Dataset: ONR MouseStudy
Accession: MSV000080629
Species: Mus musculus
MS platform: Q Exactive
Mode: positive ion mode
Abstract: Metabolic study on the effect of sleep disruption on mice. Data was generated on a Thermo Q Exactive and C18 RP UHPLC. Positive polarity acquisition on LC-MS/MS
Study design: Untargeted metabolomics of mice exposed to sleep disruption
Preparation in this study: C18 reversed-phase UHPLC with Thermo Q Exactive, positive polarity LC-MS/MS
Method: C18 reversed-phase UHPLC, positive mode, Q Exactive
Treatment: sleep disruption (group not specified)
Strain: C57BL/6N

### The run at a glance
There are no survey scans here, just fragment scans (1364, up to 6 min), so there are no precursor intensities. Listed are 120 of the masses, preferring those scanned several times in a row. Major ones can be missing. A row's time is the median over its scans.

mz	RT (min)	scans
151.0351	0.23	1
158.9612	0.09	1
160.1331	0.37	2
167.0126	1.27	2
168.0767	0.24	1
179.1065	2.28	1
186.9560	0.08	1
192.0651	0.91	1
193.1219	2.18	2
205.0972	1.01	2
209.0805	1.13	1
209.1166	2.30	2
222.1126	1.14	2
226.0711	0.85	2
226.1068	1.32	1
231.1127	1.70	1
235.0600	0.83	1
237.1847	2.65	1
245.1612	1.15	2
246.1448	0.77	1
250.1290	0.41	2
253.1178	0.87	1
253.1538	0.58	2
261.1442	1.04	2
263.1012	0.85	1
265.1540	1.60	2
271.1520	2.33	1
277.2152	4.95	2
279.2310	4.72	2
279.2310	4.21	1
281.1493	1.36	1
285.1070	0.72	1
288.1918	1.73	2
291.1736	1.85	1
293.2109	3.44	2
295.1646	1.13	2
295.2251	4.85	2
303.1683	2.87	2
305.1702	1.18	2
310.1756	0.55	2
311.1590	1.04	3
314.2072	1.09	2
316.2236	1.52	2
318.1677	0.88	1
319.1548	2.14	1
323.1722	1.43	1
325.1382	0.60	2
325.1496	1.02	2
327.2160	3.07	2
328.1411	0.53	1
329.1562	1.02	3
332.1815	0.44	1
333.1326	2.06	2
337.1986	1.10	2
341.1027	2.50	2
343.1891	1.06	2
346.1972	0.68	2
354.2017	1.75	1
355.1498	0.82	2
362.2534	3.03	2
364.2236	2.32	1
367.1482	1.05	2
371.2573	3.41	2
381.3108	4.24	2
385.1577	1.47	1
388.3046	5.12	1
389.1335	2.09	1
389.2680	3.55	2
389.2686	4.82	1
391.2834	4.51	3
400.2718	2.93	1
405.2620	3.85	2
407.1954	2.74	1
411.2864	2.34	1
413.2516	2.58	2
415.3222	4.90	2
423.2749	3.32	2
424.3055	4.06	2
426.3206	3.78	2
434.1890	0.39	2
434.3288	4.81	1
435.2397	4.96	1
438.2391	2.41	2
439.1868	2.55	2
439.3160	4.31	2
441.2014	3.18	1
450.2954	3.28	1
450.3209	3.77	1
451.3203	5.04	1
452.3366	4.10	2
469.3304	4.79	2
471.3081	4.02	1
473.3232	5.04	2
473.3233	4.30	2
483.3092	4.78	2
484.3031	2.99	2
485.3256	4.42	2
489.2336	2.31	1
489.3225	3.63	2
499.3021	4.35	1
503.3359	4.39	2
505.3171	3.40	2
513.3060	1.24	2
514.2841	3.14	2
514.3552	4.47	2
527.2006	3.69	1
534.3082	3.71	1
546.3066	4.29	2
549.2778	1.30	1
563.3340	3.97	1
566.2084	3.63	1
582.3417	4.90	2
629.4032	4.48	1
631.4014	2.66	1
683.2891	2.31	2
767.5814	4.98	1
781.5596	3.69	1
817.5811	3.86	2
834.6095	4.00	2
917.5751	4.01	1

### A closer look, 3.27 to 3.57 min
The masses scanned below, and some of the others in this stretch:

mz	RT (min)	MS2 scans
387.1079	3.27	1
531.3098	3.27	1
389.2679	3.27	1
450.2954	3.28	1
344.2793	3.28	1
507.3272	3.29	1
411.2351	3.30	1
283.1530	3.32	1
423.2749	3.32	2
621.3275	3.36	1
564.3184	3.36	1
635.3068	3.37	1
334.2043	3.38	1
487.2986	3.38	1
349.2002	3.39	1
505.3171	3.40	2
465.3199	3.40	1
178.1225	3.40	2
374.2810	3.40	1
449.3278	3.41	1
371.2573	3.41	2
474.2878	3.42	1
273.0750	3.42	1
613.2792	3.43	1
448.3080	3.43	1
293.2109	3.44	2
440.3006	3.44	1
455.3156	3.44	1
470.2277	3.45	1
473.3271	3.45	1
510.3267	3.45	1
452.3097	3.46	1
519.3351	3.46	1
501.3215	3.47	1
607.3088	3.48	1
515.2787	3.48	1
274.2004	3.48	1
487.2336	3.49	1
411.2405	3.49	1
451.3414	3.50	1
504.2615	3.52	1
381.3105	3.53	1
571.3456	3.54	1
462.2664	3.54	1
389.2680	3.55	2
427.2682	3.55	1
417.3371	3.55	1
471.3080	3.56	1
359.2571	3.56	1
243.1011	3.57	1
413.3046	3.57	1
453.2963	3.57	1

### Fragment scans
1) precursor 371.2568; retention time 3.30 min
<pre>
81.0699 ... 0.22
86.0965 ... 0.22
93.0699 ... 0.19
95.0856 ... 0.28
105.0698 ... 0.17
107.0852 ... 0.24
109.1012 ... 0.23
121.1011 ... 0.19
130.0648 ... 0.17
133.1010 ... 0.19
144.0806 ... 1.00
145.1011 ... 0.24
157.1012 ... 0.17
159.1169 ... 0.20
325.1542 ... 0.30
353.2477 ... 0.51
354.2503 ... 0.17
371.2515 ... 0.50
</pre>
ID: Precursor loses H2O to 353.2477. Fragments with one fitting formula: 159.1169 C12H15+, 157.1012 C12H13+, 145.1011 C11H13+, 144.0806 C10H10N+, 130.0648 C9H8N+, 109.1012 C8H13+, 107.0852 C8H11+, 105.0698 C8H9+, 95.0856 C7H11+, 93.0699 C7H9+, 86.0965 C5H12N+, 81.0699 C6H9+. Commonly read as 130.0648 (indole methylene), 86.0965 (leucine or isoleucine immonium), though other structures fit.

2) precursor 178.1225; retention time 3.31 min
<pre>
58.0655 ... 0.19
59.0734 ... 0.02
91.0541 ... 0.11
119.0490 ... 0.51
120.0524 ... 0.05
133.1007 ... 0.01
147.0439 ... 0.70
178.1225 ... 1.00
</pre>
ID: Ion C11H16NO+, likely [M]+ of C11H16NO; structure open. (p = 0.73).
Assigned peaks: m/z 58.0655 C3H8N+ (loss of C8H8O) | m/z 91.0541 C7H7+ (loss of C4H9NO) | m/z 119.0490 C8H7O+ (loss of C3H9N) | m/z 178.1225 C11H16NO+ precursor
Chance of each structure for C11H16NO [M]+: 0.31 (2-formylphenyl)methyl-trimethylazanium, C[N+](C)(C)Cc1ccccc1C=O | 0.18 trimethyl(phenacyl)azanium, C[N+](C)(C)CC(=O)c1ccccc1 | 0.11 (3-formylphenyl)methyl-trimethylazanium, C[N+](C)(C)Cc1cccc(C=O)c1 | 0.40 other

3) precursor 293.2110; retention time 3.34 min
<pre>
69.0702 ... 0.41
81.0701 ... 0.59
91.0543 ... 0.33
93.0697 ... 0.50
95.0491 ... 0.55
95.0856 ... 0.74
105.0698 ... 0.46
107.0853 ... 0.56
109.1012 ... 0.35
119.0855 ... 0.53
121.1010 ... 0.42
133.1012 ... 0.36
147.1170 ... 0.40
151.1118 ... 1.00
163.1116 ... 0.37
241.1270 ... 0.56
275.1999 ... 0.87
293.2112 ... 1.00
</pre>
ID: Level 4: C18H29O3+.
Assigned peaks: m/z 69.0702 C5H9+ | m/z 81.0701 C6H9+ | m/z 91.0543 C7H7+ | m/z 93.0697 C7H9+ | m/z 95.0491 C6H7O+ (loss of C12H22O2) | m/z 95.0856 C7H11+ (loss of C11H18O3) | m/z 105.0698 C8H9+ (loss of C10H20O3) | m/z 107.0853 C8H11+ (loss of C10H18O3) | m/z 109.1012 C8H13+ (loss of C10H16O3) | m/z 119.0855 C9H11+ (loss of C9H18O3) | m/z 147.1170 C11H15+ (loss of C7H14O3) | m/z 151.1118 C10H15O+ (loss of C8H14O2) | m/z 163.1116 C11H15O+ (loss of C7H14O2) | m/z 275.1999 C18H27O2+ (loss of H2O) | m/z 293.2112 C18H29O3+ precursor

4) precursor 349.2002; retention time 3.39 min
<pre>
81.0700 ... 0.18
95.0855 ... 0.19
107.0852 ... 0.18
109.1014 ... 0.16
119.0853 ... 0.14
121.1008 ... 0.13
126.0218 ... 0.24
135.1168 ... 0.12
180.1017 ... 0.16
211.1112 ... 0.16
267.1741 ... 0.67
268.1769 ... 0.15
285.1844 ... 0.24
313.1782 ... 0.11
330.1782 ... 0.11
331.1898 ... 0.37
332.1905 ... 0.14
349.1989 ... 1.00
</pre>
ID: Precursor loses H2O to 331.1898, 2 H2O to 313.1782, CH2O2 + H2O to 285.1844. Fragments with one fitting formula: 135.1168 C10H15+, 119.0853 C9H11+, 109.1014 C8H13+, 107.0852 C8H11+, 95.0855 C7H11+, 81.0700 C6H9+.

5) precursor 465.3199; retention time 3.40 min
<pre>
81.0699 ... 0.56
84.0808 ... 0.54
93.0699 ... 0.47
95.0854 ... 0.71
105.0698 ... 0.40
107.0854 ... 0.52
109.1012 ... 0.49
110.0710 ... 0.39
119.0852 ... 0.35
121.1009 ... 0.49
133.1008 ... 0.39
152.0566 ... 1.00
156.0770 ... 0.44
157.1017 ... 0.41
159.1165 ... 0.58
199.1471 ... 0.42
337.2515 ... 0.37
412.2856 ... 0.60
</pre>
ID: Fragments with one fitting formula: 159.1165 C12H15+, 157.1017 C12H13+, 119.0852 C9H11+, 110.0710 C5H8N3+, 109.1012 C8H13+, 107.0854 C8H11+, 105.0698 C8H9+, 95.0854 C7H11+, 93.0699 C7H9+, 84.0808 C5H10N+, 81.0699 C6H9+. Commonly read as 110.0710 (histidine immonium), 84.0808 (lysine or pipecolate immonium), though other structures fit.

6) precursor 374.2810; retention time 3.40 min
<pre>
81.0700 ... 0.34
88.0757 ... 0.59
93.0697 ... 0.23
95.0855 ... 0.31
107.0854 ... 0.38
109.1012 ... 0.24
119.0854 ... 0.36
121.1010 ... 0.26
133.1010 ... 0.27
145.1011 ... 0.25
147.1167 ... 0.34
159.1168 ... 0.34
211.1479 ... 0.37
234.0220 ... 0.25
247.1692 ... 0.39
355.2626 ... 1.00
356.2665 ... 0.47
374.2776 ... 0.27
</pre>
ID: Fragments with one fitting formula: 159.1168 C12H15+, 147.1167 C11H15+, 145.1011 C11H13+, 119.0854 C9H11+, 109.1012 C8H13+, 107.0854 C8H11+, 95.0855 C7H11+, 93.0697 C7H9+, 88.0757 C4H10NO+, 81.0700 C6H9+.

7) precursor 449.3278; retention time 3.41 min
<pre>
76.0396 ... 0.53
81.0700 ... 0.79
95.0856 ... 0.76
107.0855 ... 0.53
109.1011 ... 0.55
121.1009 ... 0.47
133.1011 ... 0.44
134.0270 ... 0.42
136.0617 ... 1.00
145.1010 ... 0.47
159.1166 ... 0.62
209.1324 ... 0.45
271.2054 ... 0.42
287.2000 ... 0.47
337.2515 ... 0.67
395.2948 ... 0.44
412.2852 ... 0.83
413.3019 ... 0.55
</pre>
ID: The ion is C27H45O5+. (p = 0.98).
Assigned peaks: m/z 81.0700 C6H9+ | m/z 95.0856 C7H11+ | m/z 107.0855 C8H11+ | m/z 109.1011 C8H13+ | m/z 145.1010 C11H13+ | m/z 159.1166 C12H15+ | m/z 209.1324 C16H17+ | m/z 271.2054 C19H27O+ (loss of C8H18O4) | m/z 287.2000 C19H27O2+ (loss of C8H18O3) | m/z 337.2515 C24H33O+ | m/z 395.2948 C27H39O2+ (loss of 3 H2O)

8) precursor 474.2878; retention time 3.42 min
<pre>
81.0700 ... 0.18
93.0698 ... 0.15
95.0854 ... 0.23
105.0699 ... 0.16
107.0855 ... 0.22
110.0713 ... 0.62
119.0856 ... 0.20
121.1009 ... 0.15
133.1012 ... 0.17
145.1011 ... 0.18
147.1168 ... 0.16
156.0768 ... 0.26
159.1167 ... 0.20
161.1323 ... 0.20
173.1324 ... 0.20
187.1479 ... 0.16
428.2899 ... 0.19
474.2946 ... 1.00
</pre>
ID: Fragments with one fitting formula: 173.1324 C13H17+, 161.1323 C12H17+, 159.1167 C12H15+, 147.1168 C11H15+, 145.1011 C11H13+, 119.0856 C9H11+, 107.0855 C8H11+, 105.0699 C8H9+, 95.0854 C7H11+, 93.0698 C7H9+, 81.0700 C6H9+.

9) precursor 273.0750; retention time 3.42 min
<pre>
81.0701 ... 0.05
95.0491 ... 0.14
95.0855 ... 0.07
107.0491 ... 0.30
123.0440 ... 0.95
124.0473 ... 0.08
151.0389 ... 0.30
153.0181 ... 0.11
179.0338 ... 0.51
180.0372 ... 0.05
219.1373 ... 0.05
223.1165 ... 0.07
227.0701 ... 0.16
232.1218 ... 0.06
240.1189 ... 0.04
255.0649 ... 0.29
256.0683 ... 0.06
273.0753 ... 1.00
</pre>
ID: Tentatively BIDD:ER0071, O=C1c2c(O)cc(O)cc2OCC1c1ccc(O)cc1 or a related isomer (C15H12O5, [M+H]+). (p = 0.51).
Assigned peaks: m/z 95.0491 C6H7O+ (loss of C9H6O4) | m/z 107.0491 C7H7O+ (loss of C8H6O4) | m/z 123.0440 C7H7O2+ (loss of C8H6O3) | m/z 151.0389 C8H7O3+ (loss of C7H6O2) | m/z 153.0181 C7H5O4+ (loss of C8H8O) | m/z 179.0338 C9H7O4+ (loss of C6H6O) | m/z 227.0701 C14H11O3+ (loss of CH2O2) | m/z 255.0649 C15H11O4+ (loss of H2O) | m/z 273.0753 C15H13O5+ precursor
Chance of each structure for C15H12O5 [M+H]+: 0.34 BIDD:ER0071, O=C1c2c(O)cc(O)cc2OCC1c1ccc(O)cc1 | 0.19 6-Hydroxydihydrodaidzein, O=C1c2cc(O)c(O)cc2OCC1c1ccc(O)cc1 | 0.09 6,7-dihydroxy-3-(4-hydroxyphenyl)-3,4-dihydrochromen-2-one, O=C1Oc2cc(O)c(O)cc2CC1c1ccc(O)cc1 | 0.07 7,8-dihydroxy-3-(4-hydroxyphenyl)-3,4-dihydrochromen-2-one, O=C1Oc2c(ccc(O)c2O)CC1c1ccc(O)cc1 | 0.07 8-Hydroxydihydrodaidzein, O=C1c2ccc(O)c(O)c2OCC1c1ccc(O)cc1 | 0.24 other

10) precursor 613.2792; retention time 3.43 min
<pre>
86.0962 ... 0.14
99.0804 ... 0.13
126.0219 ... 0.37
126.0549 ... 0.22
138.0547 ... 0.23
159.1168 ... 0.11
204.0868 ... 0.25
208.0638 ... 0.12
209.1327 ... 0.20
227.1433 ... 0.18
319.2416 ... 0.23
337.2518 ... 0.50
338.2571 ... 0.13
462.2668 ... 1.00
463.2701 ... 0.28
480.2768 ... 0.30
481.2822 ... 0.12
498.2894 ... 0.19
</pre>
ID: Tentatively 3-Sulfocholyltaurine, CC(CCC(=O)NCCS(=O)(=O)O)C1CCC2C3C(O)CC4CC(OS(=O)(=O)O)CCC4(C)C3CC(O)C12C or a related isomer (C26H45NO10S2, [M+NH4]+). (p = 0.52). Likely class: Steroids and steroid derivatives.
Assigned peaks: m/z 86.0962 C5H12N+ | m/z 99.0804 C6H11O+ | m/z 126.0219 C2H8NO3S+ | m/z 126.0549 C6H8NO2+ | m/z 138.0547 C7H8NO2+ | m/z 159.1168 C12H15+ | m/z 208.0638 C7H14NO4S+ | m/z 227.1433 C16H19O+ | m/z 462.2668 C22H40NO9+ (loss of C4H9NOS2) | m/z 498.2894 C23H48NO6S2+ (loss of C3HNO4)
Chance of each structure for C26H45NO10S2 [M+NH4]+: 0.27 3-Sulfocholyltaurine, CC(CCC(=O)NCCS(=O)(=O)O)C1CCC2C3C(O)CC4CC(OS(=O)(=O)O)CCC4(C)C3CC(O)C12C | 0.14 CC(CCC(=O)NCCS(=O)(=O)O)C1CCC2C3C(OS(=O)(=O)O)CC4CC(O)CCC4(C)C3CC(O)C12C | 0.03 CC(CCC(=O)NCCS(=O)(=O)O)C1CCC2C3C(O)CC4CC(O)CCC4(C)C3CC(OS(=O)(=O)O)C12C (in silico) | 0.56 other

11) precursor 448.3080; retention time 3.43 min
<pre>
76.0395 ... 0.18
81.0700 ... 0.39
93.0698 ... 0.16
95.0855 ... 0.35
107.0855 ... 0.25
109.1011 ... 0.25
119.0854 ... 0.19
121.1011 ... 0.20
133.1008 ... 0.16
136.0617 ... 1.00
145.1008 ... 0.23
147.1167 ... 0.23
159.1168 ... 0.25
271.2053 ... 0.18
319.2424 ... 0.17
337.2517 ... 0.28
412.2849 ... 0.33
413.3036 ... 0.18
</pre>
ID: Ion formula probably C26H42NO5+. A better scan would help confirm this. (p = 0.66).
Assigned peaks: m/z 76.0395 C2H6NO2+ | m/z 81.0700 C6H9+ | m/z 93.0698 C7H9+ | m/z 95.0855 C7H11+ | m/z 107.0855 C8H11+ | m/z 109.1011 C8H13+ | m/z 119.0854 C9H11+ | m/z 145.1008 C11H13+ | m/z 147.1167 C11H15+ | m/z 159.1168 C12H15+ | m/z 271.2053 C19H27O+ (loss of C7H15NO4) | m/z 319.2424 C24H31+ | m/z 337.2517 C24H33O+ | m/z 412.2849 C26H38NO3+ (loss of 2 H2O)

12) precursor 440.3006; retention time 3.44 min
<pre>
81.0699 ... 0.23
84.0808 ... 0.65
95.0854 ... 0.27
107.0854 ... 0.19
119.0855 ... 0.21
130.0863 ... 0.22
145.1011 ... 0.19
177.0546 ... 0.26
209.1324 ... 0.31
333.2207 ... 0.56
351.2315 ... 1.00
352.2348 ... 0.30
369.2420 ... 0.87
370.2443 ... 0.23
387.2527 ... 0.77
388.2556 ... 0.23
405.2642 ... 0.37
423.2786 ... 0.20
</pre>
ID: The ion is C24H42NO6+. (p = 0.98).
Assigned peaks: m/z 81.0699 C6H9+ | m/z 95.0854 C7H11+ | m/z 107.0854 C8H11+ | m/z 119.0855 C9H11+ | m/z 145.1011 C11H13+ | m/z 177.0546 C10H9O3+ | m/z 209.1324 C16H17+ | m/z 351.2315 C24H31O2+ | m/z 369.2420 C24H33O3+ | m/z 387.2527 C24H35O4+ (loss of 2 H2O + NH3) | m/z 405.2642 C24H37O5+ (loss of H2O + NH3)

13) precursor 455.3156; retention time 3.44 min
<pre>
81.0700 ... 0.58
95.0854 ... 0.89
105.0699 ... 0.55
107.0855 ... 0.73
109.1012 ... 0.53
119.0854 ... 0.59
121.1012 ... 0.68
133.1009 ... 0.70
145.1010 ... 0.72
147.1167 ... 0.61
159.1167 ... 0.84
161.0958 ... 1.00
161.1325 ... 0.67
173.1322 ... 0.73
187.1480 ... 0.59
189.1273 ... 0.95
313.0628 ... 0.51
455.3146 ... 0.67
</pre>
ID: Fragments with one fitting formula: 173.1322 C13H17+, 161.1325 C12H17+, 159.1167 C12H15+, 147.1167 C11H15+, 145.1010 C11H13+, 119.0854 C9H11+, 109.1012 C8H13+, 107.0855 C8H11+, 105.0699 C8H9+, 95.0854 C7H11+, 81.0700 C6H9+.

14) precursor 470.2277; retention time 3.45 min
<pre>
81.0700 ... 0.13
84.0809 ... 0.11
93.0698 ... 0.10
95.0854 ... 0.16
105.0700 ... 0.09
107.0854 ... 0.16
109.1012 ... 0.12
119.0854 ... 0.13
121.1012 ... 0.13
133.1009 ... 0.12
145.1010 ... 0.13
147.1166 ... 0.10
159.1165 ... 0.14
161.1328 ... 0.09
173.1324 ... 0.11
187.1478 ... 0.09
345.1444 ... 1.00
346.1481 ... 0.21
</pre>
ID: Formula candidates: C25H32N3O6+, score 0.28. Fragments with one fitting formula: 173.1324 C13H17+, 161.1328 C12H17+, 159.1165 C12H15+, 147.1166 C11H15+, 145.1010 C11H13+, 119.0854 C9H11+, 109.1012 C8H13+, 107.0854 C8H11+, 105.0700 C8H9+, 95.0854 C7H11+, 93.0698 C7H9+, 84.0809 C5H10N+, 81.0700 C6H9+.

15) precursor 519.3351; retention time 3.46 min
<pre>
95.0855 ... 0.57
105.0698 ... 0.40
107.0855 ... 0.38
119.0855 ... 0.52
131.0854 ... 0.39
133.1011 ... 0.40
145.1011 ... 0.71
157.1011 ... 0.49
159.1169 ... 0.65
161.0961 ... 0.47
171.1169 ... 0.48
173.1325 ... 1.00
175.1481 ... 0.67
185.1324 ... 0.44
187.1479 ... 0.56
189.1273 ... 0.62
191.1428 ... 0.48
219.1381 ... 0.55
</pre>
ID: Ion C30H47O7+, likely [M+H]+ of C30H46O7; structure open. (p = 0.91).
Assigned peaks: m/z 95.0855 C7H11+ | m/z 105.0698 C8H9+ | m/z 107.0855 C8H11+ | m/z 119.0855 C9H11+ | m/z 131.0854 C10H11+ | m/z 145.1011 C11H13+ | m/z 157.1011 C12H13+ | m/z 159.1169 C12H15+ | m/z 161.0961 C11H13O+ | m/z 171.1169 C13H15+ | m/z 173.1325 C13H17+ | m/z 175.1481 C13H19+ | m/z 185.1324 C14H17+ | m/z 187.1479 C14H19+ | m/z 189.1273 C13H17O+ | m/z 191.1428 C13H19O+ | m/z 219.1381 C14H19O2+

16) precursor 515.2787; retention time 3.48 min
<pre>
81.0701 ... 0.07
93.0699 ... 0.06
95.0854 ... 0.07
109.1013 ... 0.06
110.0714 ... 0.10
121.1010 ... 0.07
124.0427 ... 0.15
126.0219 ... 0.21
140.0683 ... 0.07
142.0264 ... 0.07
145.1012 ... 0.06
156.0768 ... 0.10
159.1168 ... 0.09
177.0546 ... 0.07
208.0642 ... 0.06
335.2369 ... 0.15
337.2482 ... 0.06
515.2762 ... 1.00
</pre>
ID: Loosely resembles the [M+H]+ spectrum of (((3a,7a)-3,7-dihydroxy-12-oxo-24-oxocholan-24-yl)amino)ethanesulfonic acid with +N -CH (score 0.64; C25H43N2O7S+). Fragments with one fitting formula: 159.1168 C12H15+, 145.1012 C11H13+, 109.1013 C8H13+, 95.0854 C7H11+, 93.0699 C7H9+, 81.0701 C6H9+.

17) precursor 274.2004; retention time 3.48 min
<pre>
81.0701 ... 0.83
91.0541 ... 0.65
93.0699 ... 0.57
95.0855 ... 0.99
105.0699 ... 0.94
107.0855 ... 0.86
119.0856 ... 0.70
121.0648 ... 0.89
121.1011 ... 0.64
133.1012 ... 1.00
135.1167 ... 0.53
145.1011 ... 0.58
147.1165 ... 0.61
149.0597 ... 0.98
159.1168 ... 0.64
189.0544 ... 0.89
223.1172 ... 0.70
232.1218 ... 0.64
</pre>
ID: Ion formula probably C14H28NO4+. (p = 0.78).
Assigned peaks: m/z 81.0701 C6H9+ (loss of C8H19NO4) | m/z 91.0541 C7H7+ | m/z 93.0699 C7H9+ | m/z 95.0855 C7H11+ (loss of C7H17NO4) | m/z 105.0699 C8H9+ | m/z 107.0855 C8H11+ | m/z 119.0856 C9H11+ | m/z 121.0648 C8H9O+ | m/z 135.1167 C10H15+ | m/z 145.1011 C11H13+ | m/z 147.1165 C11H15+ | m/z 149.0597 C9H9O2+ | m/z 159.1168 C12H15+

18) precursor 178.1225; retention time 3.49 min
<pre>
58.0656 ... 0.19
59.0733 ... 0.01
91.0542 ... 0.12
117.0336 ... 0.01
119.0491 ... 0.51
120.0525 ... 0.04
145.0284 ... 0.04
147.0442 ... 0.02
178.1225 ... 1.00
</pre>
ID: The ion is C11H16NO+. (p = 1.00). Likely class: Benzene and substituted derivatives.
Assigned peaks: m/z 58.0656 C3H8N+ (loss of C8H8O) | m/z 91.0542 C7H7+ (loss of C4H9NO) | m/z 119.0491 C8H7O+ (loss of C3H9N) | m/z 178.1225 C11H16NO+ precursor
Chance of each structure for C11H16NO [M]+: 0.34 (3-formylphenyl)methyl-trimethylazanium, C[N+](C)(C)Cc1cccc(C=O)c1 | 0.27 (2-formylphenyl)methyl-trimethylazanium, C[N+](C)(C)Cc1ccccc1C=O | 0.16 trimethyl(phenacyl)azanium, C[N+](C)(C)CC(=O)c1ccccc1 | 0.04 (4-formylphenyl)methyl-trimethylazanium, C[N+](C)(C)Cc1ccc(C=O)cc1 | 0.19 other

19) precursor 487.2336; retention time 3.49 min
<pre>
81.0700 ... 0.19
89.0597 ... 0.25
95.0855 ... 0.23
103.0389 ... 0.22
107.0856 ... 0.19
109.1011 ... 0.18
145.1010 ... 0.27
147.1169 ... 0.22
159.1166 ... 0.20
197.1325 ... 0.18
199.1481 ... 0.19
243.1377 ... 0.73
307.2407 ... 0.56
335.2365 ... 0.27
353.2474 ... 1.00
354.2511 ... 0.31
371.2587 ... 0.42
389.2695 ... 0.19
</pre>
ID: Ion C24H39O8S+, likely [M+H]+ of C24H38O8S; structure open. (p = 0.93). Likely class: Steroids and steroid derivatives.
Assigned peaks: m/z 81.0700 C6H9+ | m/z 89.0597 C4H9O2+ | m/z 95.0855 C7H11+ | m/z 103.0389 C4H7O3+ | m/z 107.0856 C8H11+ | m/z 109.1011 C8H13+ | m/z 145.1010 C11H13+ | m/z 147.1169 C11H15+ | m/z 159.1166 C12H15+ | m/z 197.1325 C15H17+ | m/z 199.1481 C15H19+ | m/z 243.1377 C16H19O2+ | m/z 307.2407 C23H31+ | m/z 389.2695 C24H37O4+ (loss of H2O4S)

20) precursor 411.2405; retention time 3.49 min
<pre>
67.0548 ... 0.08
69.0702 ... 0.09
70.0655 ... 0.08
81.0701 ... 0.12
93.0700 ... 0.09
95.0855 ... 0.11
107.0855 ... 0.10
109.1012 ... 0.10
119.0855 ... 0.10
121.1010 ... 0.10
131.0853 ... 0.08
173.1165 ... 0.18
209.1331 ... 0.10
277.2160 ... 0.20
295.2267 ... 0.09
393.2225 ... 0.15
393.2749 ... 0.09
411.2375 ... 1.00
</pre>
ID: Fragments with one fitting formula: 131.0853 C10H11+, 119.0855 C9H11+, 109.1012 C8H13+, 107.0855 C8H11+, 95.0855 C7H11+, 93.0700 C7H9+, 81.0701 C6H9+, 70.0655 C4H8N+, 69.0702 C5H9+, 67.0548 C5H7+. Commonly read as 70.0655 (proline immonium), though other structures fit.

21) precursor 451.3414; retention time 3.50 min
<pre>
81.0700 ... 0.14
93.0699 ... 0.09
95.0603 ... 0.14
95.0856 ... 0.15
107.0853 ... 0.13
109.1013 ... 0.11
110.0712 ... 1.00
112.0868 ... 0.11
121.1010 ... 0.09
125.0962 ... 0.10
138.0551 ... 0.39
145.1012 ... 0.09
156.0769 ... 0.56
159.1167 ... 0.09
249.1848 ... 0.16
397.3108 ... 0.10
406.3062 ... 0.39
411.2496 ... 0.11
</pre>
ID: The ion is C27H47O5+. This ion alone may not settle the call.

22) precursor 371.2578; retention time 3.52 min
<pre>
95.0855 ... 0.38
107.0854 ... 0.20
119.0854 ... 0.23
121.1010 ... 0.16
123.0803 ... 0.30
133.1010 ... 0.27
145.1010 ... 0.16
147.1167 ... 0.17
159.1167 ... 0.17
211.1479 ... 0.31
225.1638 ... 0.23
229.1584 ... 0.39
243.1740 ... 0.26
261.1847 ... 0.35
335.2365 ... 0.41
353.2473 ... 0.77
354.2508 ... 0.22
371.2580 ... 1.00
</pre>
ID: The ion is C24H35O3+. (p = 1.00). Likely class: Steroids and steroid derivatives.
Assigned peaks: m/z 95.0855 C7H11+ | m/z 107.0854 C8H11+ | m/z 119.0854 C9H11+ | m/z 123.0803 C8H11O+ | m/z 145.1010 C11H13+ | m/z 147.1167 C11H15+ | m/z 159.1167 C12H15+ | m/z 211.1479 C16H19+ (loss of C8H16O3) | m/z 225.1638 C17H21+ (loss of C7H14O3) | m/z 229.1584 C16H21O+ (loss of C8H14O2) | m/z 243.1740 C17H23O+ (loss of C7H12O2) | m/z 261.1847 C17H25O2+ (loss of C7H10O) | m/z 335.2365 C24H31O+ (loss of 2 H2O) | m/z 353.2473 C24H33O2+ (loss of H2O) | m/z 371.2580 C24H35O3+ precursor

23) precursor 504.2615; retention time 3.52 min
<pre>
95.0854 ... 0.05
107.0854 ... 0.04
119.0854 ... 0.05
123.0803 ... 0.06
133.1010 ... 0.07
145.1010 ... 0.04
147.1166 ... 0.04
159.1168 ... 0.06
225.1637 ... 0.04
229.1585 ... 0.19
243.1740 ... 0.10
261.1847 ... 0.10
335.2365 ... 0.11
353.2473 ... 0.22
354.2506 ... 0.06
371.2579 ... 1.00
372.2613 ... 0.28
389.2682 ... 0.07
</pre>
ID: Elutes with scan 19, and together they fit one molecule, C24H38O8S, as [M+H]+ there and [M+NH4]+ here. So this ion is probably C24H42NO8S+.

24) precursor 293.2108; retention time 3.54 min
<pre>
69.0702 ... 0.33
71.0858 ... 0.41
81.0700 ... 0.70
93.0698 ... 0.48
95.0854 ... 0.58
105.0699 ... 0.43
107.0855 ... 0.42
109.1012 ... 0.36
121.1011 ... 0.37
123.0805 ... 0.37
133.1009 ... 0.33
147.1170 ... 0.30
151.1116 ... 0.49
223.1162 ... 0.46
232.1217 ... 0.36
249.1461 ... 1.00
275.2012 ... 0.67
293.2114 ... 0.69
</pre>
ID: The ion is C18H29O3+. (p = 1.00).
Assigned peaks: m/z 69.0702 C5H9+ | m/z 71.0858 C5H11+ | m/z 81.0700 C6H9+ | m/z 93.0698 C7H9+ | m/z 95.0854 C7H11+ (loss of C11H18O3) | m/z 105.0699 C8H9+ (loss of C10H20O3) | m/z 107.0855 C8H11+ (loss of C10H18O3) | m/z 109.1012 C8H13+ (loss of C10H16O3) | m/z 123.0805 C8H11O+ (loss of C10H18O2) | m/z 147.1170 C11H15+ (loss of C7H14O3) | m/z 151.1116 C10H15O+ (loss of C8H14O2) | m/z 275.2012 C18H27O2+ (loss of H2O) | m/z 293.2114 C18H29O3+ precursor

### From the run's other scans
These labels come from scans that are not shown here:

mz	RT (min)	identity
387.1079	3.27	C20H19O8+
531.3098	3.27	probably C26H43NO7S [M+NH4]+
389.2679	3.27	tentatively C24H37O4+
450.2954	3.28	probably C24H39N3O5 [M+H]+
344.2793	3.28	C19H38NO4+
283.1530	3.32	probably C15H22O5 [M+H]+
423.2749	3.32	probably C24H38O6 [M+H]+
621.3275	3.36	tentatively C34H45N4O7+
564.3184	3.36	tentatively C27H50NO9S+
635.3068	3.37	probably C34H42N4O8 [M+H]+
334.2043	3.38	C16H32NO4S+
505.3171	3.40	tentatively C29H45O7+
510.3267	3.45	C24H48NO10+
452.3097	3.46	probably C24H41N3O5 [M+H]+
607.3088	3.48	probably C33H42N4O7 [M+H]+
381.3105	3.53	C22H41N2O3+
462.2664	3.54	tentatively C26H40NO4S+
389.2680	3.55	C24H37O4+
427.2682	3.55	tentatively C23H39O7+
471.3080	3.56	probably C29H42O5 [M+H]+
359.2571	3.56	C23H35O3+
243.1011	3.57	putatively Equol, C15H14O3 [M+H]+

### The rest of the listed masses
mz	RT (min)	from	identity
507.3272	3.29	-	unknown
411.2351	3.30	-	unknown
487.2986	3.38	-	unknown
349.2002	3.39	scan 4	unknown
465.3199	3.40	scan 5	unknown
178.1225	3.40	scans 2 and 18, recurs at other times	probably C11H16NO [M]+ (perhaps background, or a peak's tail)
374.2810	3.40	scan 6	unknown
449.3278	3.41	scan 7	C27H45O5+
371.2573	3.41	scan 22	C24H35O3+
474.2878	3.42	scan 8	unknown
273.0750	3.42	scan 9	tentatively BIDD:ER0071 or an isomer, C15H12O5 [M+H]+
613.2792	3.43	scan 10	tentatively 3-Sulfocholyltaurine or an isomer, C26H45NO10S2 [M+NH4]+
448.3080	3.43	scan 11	tentatively C26H42NO5+
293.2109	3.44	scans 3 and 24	C18H29O3+
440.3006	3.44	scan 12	C24H42NO6+
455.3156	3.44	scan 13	unknown
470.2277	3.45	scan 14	unknown
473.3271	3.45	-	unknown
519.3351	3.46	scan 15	probably C30H46O7 [M+H]+
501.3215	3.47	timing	probably [M+H-H2O]+ of the molecule that gives 519.3351 (C30H46O7)
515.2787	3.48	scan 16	unknown
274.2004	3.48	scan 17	tentatively C14H28NO4+
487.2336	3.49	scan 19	probably C24H38O8S [M+H]+
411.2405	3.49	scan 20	unknown
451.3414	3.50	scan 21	probably C27H47O5+
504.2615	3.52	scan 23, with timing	probably [M+NH4]+ of the molecule that gives 487.2336 (C24H38O8S)
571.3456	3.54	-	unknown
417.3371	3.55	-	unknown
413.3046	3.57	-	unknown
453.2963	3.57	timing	probably [M+H-H2O]+ of the molecule that gives 471.3080 (C29H42O5)

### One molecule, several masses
- At 3.46 min, 2 masses probably come from one molecule, C30H46O7: 519.3351 [M+H]+ and 501.3215 [M+H-H2O]+.
- At 3.49 min, 2 masses probably come from one molecule, C24H38O8S: 487.2336 [M+H]+ and 504.2615 [M+NH4]+.
- At 3.56 min, 2 masses probably come from one molecule, C29H42O5: 471.3080 [M+H]+ and 453.2963 [M+H-H2O]+.